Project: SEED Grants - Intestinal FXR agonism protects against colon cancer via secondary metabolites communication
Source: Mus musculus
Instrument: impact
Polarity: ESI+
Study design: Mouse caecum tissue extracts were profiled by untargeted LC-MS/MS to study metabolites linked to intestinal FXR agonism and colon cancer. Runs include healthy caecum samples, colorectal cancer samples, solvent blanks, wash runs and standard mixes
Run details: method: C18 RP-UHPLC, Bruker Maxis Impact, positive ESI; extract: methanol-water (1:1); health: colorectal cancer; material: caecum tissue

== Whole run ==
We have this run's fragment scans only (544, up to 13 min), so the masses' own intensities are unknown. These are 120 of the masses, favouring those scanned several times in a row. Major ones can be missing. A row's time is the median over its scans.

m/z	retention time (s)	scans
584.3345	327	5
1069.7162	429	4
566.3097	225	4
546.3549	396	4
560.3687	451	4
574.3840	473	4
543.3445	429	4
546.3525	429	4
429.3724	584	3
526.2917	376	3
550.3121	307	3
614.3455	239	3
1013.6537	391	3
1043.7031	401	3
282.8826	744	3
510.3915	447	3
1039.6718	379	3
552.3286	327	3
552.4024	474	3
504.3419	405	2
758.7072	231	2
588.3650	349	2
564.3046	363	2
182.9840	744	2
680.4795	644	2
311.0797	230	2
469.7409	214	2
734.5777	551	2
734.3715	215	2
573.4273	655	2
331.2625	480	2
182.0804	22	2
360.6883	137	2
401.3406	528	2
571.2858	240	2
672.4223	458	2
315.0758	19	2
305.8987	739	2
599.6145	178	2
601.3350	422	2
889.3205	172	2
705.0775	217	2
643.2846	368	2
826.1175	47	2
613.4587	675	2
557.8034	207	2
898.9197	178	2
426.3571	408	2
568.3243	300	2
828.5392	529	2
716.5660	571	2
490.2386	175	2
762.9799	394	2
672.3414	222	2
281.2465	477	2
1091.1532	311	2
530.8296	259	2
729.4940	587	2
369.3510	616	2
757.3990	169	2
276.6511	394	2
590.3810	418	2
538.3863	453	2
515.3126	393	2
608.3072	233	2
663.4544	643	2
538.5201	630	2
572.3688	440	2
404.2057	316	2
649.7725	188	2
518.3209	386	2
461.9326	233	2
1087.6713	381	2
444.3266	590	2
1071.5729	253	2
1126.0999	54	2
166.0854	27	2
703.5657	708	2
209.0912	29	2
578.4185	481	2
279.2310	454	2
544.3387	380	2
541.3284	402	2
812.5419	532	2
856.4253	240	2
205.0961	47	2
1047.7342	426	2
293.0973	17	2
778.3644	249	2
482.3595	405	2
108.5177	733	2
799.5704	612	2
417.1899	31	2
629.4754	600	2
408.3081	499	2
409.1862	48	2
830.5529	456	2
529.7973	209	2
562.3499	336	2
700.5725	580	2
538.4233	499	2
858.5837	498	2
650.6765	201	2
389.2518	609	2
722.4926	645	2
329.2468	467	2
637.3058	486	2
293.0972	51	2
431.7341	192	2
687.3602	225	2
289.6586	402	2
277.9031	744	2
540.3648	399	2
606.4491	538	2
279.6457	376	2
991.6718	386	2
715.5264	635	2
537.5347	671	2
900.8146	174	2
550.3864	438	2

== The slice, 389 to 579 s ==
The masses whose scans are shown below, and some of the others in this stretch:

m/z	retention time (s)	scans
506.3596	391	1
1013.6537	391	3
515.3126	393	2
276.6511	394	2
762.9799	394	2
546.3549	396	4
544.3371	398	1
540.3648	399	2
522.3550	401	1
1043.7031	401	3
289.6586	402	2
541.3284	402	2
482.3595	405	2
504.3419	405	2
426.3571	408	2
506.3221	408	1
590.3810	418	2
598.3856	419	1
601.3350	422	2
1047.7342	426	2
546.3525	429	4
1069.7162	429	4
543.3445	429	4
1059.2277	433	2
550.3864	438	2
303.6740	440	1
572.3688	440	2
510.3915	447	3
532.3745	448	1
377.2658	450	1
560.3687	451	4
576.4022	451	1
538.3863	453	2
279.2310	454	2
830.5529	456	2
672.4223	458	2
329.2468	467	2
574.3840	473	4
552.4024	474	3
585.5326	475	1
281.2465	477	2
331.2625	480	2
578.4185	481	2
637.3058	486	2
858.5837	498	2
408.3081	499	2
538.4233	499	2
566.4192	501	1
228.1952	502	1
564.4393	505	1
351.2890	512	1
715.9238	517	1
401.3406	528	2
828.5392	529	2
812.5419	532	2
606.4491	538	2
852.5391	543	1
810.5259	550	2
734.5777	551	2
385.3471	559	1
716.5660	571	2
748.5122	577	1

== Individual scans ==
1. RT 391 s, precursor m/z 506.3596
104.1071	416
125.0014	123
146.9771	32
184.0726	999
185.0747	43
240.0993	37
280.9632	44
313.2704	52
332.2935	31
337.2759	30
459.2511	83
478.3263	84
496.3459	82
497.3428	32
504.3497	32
Tentatively the lipid LPC O-18:2 (C26H52NO6P, [M+H]+).
Peak assignments:
  104.1071 = C5H14NO+
  184.0726 = C5H15NO4P+
  478.3263 = C24H49NO6P+ (loss of C2H4)

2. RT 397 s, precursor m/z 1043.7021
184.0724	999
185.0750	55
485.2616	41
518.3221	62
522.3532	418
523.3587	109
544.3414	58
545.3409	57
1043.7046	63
Ion formula C52H105N2O14P2+; adduct and structure open. Likely class: Glycerophospholipids.
Peak assignments:
  184.0724 = C5H15NO4P+
  1043.7046 = C52H105N2O14P2+ (precursor)

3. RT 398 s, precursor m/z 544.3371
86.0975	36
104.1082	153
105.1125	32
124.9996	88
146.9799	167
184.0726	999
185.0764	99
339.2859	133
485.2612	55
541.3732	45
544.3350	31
Ion formula C26H52NNaO7P+; adduct and structure open.
Peak assignments:
  339.2859 = C19H40NaO3+
  485.2612 = C23H43NaO7P+ (loss of C3H9N)
  544.3350 = C26H52NNaO7P+ (precursor)

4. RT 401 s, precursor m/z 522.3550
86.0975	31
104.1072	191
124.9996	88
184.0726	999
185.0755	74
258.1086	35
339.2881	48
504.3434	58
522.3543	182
lysophosphatidylcholine; LPC 18:1; C26H52NO7P; [M+H]+.
Peak assignments:
  104.1072 = C5H14NO+
  124.9996 = C2H6O4P+
  184.0726 = C5H15NO4P+
  339.2881 = C21H39O3+ (loss of C5H14NO4P)
  504.3434 = C26H51NO6P+ (loss of H2O)
  522.3543 = C26H53NO7P+ (precursor)

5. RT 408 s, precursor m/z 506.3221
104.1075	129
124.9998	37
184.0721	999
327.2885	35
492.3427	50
Fragments are those of a lysophosphatidylcholine. Mass fits LPC 17:2, C25H48NO7P, as [M+H]+.
Peak assignments:
  104.1075 = C5H14NO+
  184.0721 = C5H15NO4P+

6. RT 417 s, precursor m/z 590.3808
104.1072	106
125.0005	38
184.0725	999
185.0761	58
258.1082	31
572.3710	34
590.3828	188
Ion C30H57NO8P+, likely [M+H]+ of C30H56NO8P; structure open.
Possible structures for C30H56NO8P [M+H]+ (probability):
  CCCCCc1oc(CCCCCCCCCCC(=O)OCC(O)COP(=O)([O-])OCC[N+](C)(C)C)c(C)c1C (in silico): 0.13
  CCCCCc1oc(CCCCCCCCCCC(=O)OC(CO)COP(=O)([O-])OCC[N+](C)(C)C)c(C)c1C (in silico): 0.07
  none of these: 0.80
Peak assignments:
  104.1072 = C5H14NO+
  184.0725 = C5H15NO4P+
  590.3828 = C30H57NO8P+ (precursor)

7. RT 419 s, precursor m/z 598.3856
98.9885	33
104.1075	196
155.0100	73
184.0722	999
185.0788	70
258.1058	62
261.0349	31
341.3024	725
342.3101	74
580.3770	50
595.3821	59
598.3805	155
lysophosphatidylcholine; LPC 24:5; C32H56NO7P; [M+H]+.
Peak assignments:
  104.1075 = C5H14NO+
  155.0100 = C3H8O5P+
  184.0722 = C5H15NO4P+
  341.3024 = C21H41O3+
  580.3770 = C32H55NO6P+ (loss of H2O)
  598.3805 = C32H57NO7P+ (precursor)

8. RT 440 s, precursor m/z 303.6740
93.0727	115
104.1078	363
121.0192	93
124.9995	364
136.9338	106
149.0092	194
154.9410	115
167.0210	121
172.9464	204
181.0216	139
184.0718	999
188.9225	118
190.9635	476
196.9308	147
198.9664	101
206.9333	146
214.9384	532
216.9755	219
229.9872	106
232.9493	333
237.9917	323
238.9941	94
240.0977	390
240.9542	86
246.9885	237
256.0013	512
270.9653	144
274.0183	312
Not annotated.

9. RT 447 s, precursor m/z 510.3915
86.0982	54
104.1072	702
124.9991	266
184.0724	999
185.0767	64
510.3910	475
C26H56NO6P, seen as [M+H]+: LPC O-18:0. The spectrum gives chain length, not branching or attachment site.
Peak assignments:
  104.1072 = C5H14NO+
  124.9991 = C2H6O4P+
  184.0724 = C5H15NO4P+
  510.3910 = C26H57NO6P+ (precursor)

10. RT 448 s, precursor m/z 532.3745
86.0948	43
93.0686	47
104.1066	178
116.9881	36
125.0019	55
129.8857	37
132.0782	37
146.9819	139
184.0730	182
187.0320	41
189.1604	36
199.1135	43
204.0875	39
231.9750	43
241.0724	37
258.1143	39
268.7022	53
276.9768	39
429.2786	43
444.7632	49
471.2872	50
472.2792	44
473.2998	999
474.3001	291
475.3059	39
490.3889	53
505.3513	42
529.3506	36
Elutes with scan 9, and together they fit one molecule, C26H56NO6P, as [M+H]+ there and [M+Na]+ here. Probably LPC O-18:0, C26H56NO6P, as [M+Na]+.
Peak assignments:
  104.1066 = C5H14NO+
  146.9819 = C2H5NaO4P+
  473.2998 = C23H47NaO6P+ (loss of C3H9N)

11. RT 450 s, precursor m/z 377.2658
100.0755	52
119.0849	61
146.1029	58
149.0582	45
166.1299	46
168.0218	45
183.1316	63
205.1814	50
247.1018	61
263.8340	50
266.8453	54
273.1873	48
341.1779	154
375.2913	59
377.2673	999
Ion formula C21H38NaO4+; adduct and structure open. This ion alone may not settle the call.

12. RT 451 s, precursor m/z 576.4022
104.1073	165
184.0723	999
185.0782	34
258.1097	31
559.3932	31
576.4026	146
lysophosphatidylcholine; LPC 22:2; C30H58NO7P; [M+H]+. Double-bond position and branching are not determined.
Peak assignments:
  104.1073 = C5H14NO+
  184.0723 = C5H15NO4P+
  576.4026 = C30H59NO7P+ (precursor)

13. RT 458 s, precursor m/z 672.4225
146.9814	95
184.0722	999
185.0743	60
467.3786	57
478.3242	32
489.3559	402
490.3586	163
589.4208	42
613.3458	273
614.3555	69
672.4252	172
Ion formula C33H64NNaO9P+; adduct and structure open. Likely class: Glycerophospholipids.
Peak assignments:
  146.9814 = C2H5NaO4P+
  613.3458 = C30H55NaO9P+ (loss of C3H9N)
  672.4252 = C33H64NNaO9P+ (precursor)

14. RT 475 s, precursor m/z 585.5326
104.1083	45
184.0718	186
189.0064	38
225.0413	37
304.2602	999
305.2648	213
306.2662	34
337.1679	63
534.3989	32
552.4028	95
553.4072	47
Ion formula C36H70N2NaO2+; adduct and structure open. This ion alone may not settle the call.
Peak assignments:
  304.2602 = C18H35NNaO+

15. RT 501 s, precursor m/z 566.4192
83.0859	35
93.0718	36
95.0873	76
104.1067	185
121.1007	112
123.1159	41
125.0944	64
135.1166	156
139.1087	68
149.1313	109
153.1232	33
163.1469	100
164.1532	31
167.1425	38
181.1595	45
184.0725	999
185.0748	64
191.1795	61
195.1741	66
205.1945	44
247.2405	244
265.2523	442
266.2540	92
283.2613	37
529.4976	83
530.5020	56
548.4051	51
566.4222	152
lysophosphatidylcholine; LPC 21:0; C29H60NO7P; [M+H]+.
Peak assignments:
  104.1067 = C5H14NO+
  121.1007 = C9H13+
  123.1159 = C9H15+
  135.1166 = C10H15+
  149.1313 = C11H17+
  163.1469 = C12H19+
  184.0725 = C5H15NO4P+
  191.1795 = C14H23+
  195.1741 = C13H23O+
  205.1945 = C15H25+
  247.2405 = C18H31+
  265.2523 = C18H33O+
  548.4051 = C29H59NO6P+ (loss of H2O)
  566.4222 = C29H61NO7P+ (precursor)

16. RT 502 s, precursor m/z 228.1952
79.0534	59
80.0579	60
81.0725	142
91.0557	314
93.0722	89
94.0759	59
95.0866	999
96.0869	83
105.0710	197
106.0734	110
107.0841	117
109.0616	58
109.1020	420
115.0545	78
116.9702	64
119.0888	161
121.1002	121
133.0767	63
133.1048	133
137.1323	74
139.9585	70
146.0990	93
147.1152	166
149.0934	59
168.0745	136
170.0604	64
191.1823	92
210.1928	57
Ion formula C13H26NO2+; adduct and structure open.

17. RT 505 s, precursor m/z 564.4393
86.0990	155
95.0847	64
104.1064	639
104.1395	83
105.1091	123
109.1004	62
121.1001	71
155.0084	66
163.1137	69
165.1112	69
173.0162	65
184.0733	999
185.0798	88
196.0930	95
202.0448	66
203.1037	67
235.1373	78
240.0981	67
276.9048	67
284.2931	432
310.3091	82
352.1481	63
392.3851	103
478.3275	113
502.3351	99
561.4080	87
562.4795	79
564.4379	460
Tentatively the lipid LPC O-22:1 (C30H62NO6P, [M+H]+).
Peak assignments:
  95.0847 = C7H11+
  104.1064 = C5H14NO+
  109.1004 = C8H13+
  121.1001 = C9H13+
  184.0733 = C5H15NO4P+
  240.0981 = C8H19NO5P+
  284.2931 = C18H38NO+
  310.3091 = C20H40NO+
  478.3275 = C24H49NO6P+ (loss of C6H14)
  564.4379 = C30H63NO6P+ (precursor)

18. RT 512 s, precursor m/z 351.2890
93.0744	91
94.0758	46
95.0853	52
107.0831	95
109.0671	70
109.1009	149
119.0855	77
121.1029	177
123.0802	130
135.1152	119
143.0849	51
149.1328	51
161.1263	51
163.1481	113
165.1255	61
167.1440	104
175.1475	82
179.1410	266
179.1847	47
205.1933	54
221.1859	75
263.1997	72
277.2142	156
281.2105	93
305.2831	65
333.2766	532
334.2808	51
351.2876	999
Ion formula C22H39O3+; adduct and structure open.
Possible structures for C22H38O3 [M+H]+ (probability):
  3,4-Dimethyl-5-pentyl-2-furanundecanoic acid, CCCCCc1oc(CCCCCCCCCCC(=O)O)c(C)c1C: 0.23
  none of these: 0.77
Peak assignments:
  95.0853 = C7H11+
  109.1009 = C8H13+
  119.0855 = C9H11+
  123.0802 = C8H11O+
  143.0849 = C11H11+
  149.1328 = C11H17+
  163.1481 = C12H19+ (loss of C10H20O3)
  175.1475 = C13H19+ (loss of C9H20O3)
  205.1933 = C15H25+ (loss of C7H14O3)
  263.1997 = C17H27O2+ (loss of C5H12O)
  277.2142 = C18H29O2+ (loss of C4H10O)
  281.2105 = C17H29O3+ (loss of C5H10)
  305.2831 = C21H37O+ (loss of CH2O2)
  333.2766 = C22H37O2+ (loss of H2O)
  351.2876 = C22H39O3+ (precursor)

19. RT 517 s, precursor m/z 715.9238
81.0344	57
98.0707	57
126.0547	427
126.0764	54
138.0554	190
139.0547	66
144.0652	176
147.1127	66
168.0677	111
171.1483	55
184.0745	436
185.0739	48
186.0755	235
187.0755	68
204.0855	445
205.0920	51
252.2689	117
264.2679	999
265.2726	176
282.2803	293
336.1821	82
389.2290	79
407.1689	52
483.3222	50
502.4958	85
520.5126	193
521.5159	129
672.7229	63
By mass alone: 144.0652 C6H10NO3+, 139.0547 C11H7+, 138.0554 C7H8NO2+, 98.0707 C4H8N3+.

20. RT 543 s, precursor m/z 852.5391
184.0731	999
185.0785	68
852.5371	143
Ion formula probably C46H79NO11P+. Likely class: Glycerophospholipids.
Peak assignments:
  184.0731 = C5H15NO4P+

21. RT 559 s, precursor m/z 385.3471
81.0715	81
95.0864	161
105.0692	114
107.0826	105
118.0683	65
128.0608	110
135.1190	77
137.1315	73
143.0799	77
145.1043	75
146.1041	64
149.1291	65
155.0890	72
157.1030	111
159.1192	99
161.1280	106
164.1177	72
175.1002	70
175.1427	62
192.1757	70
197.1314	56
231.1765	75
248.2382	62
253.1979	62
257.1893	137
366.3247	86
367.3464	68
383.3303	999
Ion formula probably C27H45O+.

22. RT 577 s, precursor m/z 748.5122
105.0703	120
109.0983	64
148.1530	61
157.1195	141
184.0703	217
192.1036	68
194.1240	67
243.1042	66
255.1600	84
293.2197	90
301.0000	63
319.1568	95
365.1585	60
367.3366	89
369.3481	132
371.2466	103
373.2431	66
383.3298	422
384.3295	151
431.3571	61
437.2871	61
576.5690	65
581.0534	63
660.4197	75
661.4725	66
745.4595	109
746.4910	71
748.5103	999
By mass alone: 105.0703 C8H9+.

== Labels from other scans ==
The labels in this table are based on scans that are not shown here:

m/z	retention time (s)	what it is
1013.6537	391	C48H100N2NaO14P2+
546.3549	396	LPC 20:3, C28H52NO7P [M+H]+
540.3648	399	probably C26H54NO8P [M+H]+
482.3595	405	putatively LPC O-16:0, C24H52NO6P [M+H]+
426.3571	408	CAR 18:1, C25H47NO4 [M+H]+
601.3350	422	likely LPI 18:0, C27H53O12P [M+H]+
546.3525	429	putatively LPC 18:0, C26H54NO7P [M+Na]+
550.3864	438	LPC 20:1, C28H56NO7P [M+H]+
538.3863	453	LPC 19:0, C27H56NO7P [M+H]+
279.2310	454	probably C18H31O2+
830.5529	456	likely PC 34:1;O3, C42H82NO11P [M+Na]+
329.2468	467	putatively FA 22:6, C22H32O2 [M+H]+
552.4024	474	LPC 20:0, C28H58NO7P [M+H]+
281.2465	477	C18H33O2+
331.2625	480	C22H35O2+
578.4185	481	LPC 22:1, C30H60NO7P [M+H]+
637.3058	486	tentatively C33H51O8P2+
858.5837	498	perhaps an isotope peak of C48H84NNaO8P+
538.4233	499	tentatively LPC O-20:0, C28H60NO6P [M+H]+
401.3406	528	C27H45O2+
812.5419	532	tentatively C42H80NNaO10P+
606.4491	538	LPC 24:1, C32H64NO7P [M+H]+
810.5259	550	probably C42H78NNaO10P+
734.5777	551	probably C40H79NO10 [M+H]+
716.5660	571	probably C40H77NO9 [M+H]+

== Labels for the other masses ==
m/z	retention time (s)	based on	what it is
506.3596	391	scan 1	tentatively LPC O-18:2, C26H52NO6P [M+H]+
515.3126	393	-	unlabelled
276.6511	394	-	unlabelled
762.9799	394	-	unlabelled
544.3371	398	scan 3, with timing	probably [M+Na]+ of the molecule that gives 522.3550 (LPC 18:1)
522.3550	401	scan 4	LPC 18:1, C26H52NO7P [M+H]+
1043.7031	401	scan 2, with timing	probably [2M+H]+ of the molecule that gives 522.3550 (LPC 18:1)
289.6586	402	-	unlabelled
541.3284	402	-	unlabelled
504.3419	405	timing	probably [M+Na]+ of the molecule that gives 482.3595 (putatively LPC O-16:0)
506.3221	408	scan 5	LPC 17:2, C25H48NO7P [M+H]+
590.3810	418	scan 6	probably C30H56NO8P [M+H]+
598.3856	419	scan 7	LPC 24:5, C32H56NO7P [M+H]+
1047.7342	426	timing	probably [2M+H]+ of the molecule that gives 546.3525 (putatively LPC 18:0)
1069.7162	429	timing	probably [2M+Na]+ of the molecule that gives 546.3525 (putatively LPC 18:0)
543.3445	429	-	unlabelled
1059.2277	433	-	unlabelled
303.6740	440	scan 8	unlabelled
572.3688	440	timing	probably [M+Na]+ of the molecule that gives 550.3864 (LPC 20:1)
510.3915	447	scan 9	putatively LPC O-18:0, C26H56NO6P [M+H]+
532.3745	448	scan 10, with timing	probably [M+Na]+ of the molecule that gives 510.3915 (putatively LPC O-18:0)
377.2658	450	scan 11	probably C21H38NaO4+
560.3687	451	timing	probably [M+Na]+ of the molecule that gives 538.3863 (LPC 19:0)
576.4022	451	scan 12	LPC 22:2, C30H58NO7P [M+H]+
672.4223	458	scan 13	C33H64NNaO9P+
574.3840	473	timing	probably [M+Na]+ of the molecule that gives 552.4024 (LPC 20:0)
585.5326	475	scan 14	probably C36H70N2NaO2+
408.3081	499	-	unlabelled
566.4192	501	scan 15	LPC 21:0, C29H60NO7P [M+H]+
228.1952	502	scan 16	probably C13H26NO2+
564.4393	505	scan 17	tentatively LPC O-22:1, C30H62NO6P [M+H]+
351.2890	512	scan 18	C22H39O3+
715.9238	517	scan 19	unlabelled
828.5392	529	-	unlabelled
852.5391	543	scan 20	tentatively C46H79NO11P+
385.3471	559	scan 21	tentatively C27H45O+
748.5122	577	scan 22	unlabelled

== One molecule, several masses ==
- At 401 s, 3 masses probably come from one molecule, LPC 18:1 (C26H52NO7P): 522.3550 [M+H]+, 544.3371 [M+Na]+ and 1043.7031 [2M+H]+.
- At 405 s, 2 masses probably come from one molecule, putatively LPC O-16:0 (C24H52NO6P): 482.3595 [M+H]+ and 504.3419 [M+Na]+.
- At 429 s, 3 masses probably come from one molecule, putatively LPC 18:0 (C26H54NO7P): 546.3525 [M+Na]+, 1047.7342 [2M+H]+ and 1069.7162 [2M+Na]+.
- At 438 s, 2 masses probably come from one molecule, LPC 20:1 (C28H56NO7P): 550.3864 [M+H]+ and 572.3688 [M+Na]+.
- At 447 s, 2 masses probably come from one molecule, putatively LPC O-18:0 (C26H56NO6P): 510.3915 [M+H]+ and 532.3745 [M+Na]+.
- At 453 s, 2 masses probably come from one molecule, LPC 19:0 (C27H56NO7P): 538.3863 [M+H]+ and 560.3687 [M+Na]+.
- At 474 s, 2 masses probably come from one molecule, LPC 20:0 (C28H58NO7P): 552.4024 [M+H]+ and 574.3840 [M+Na]+.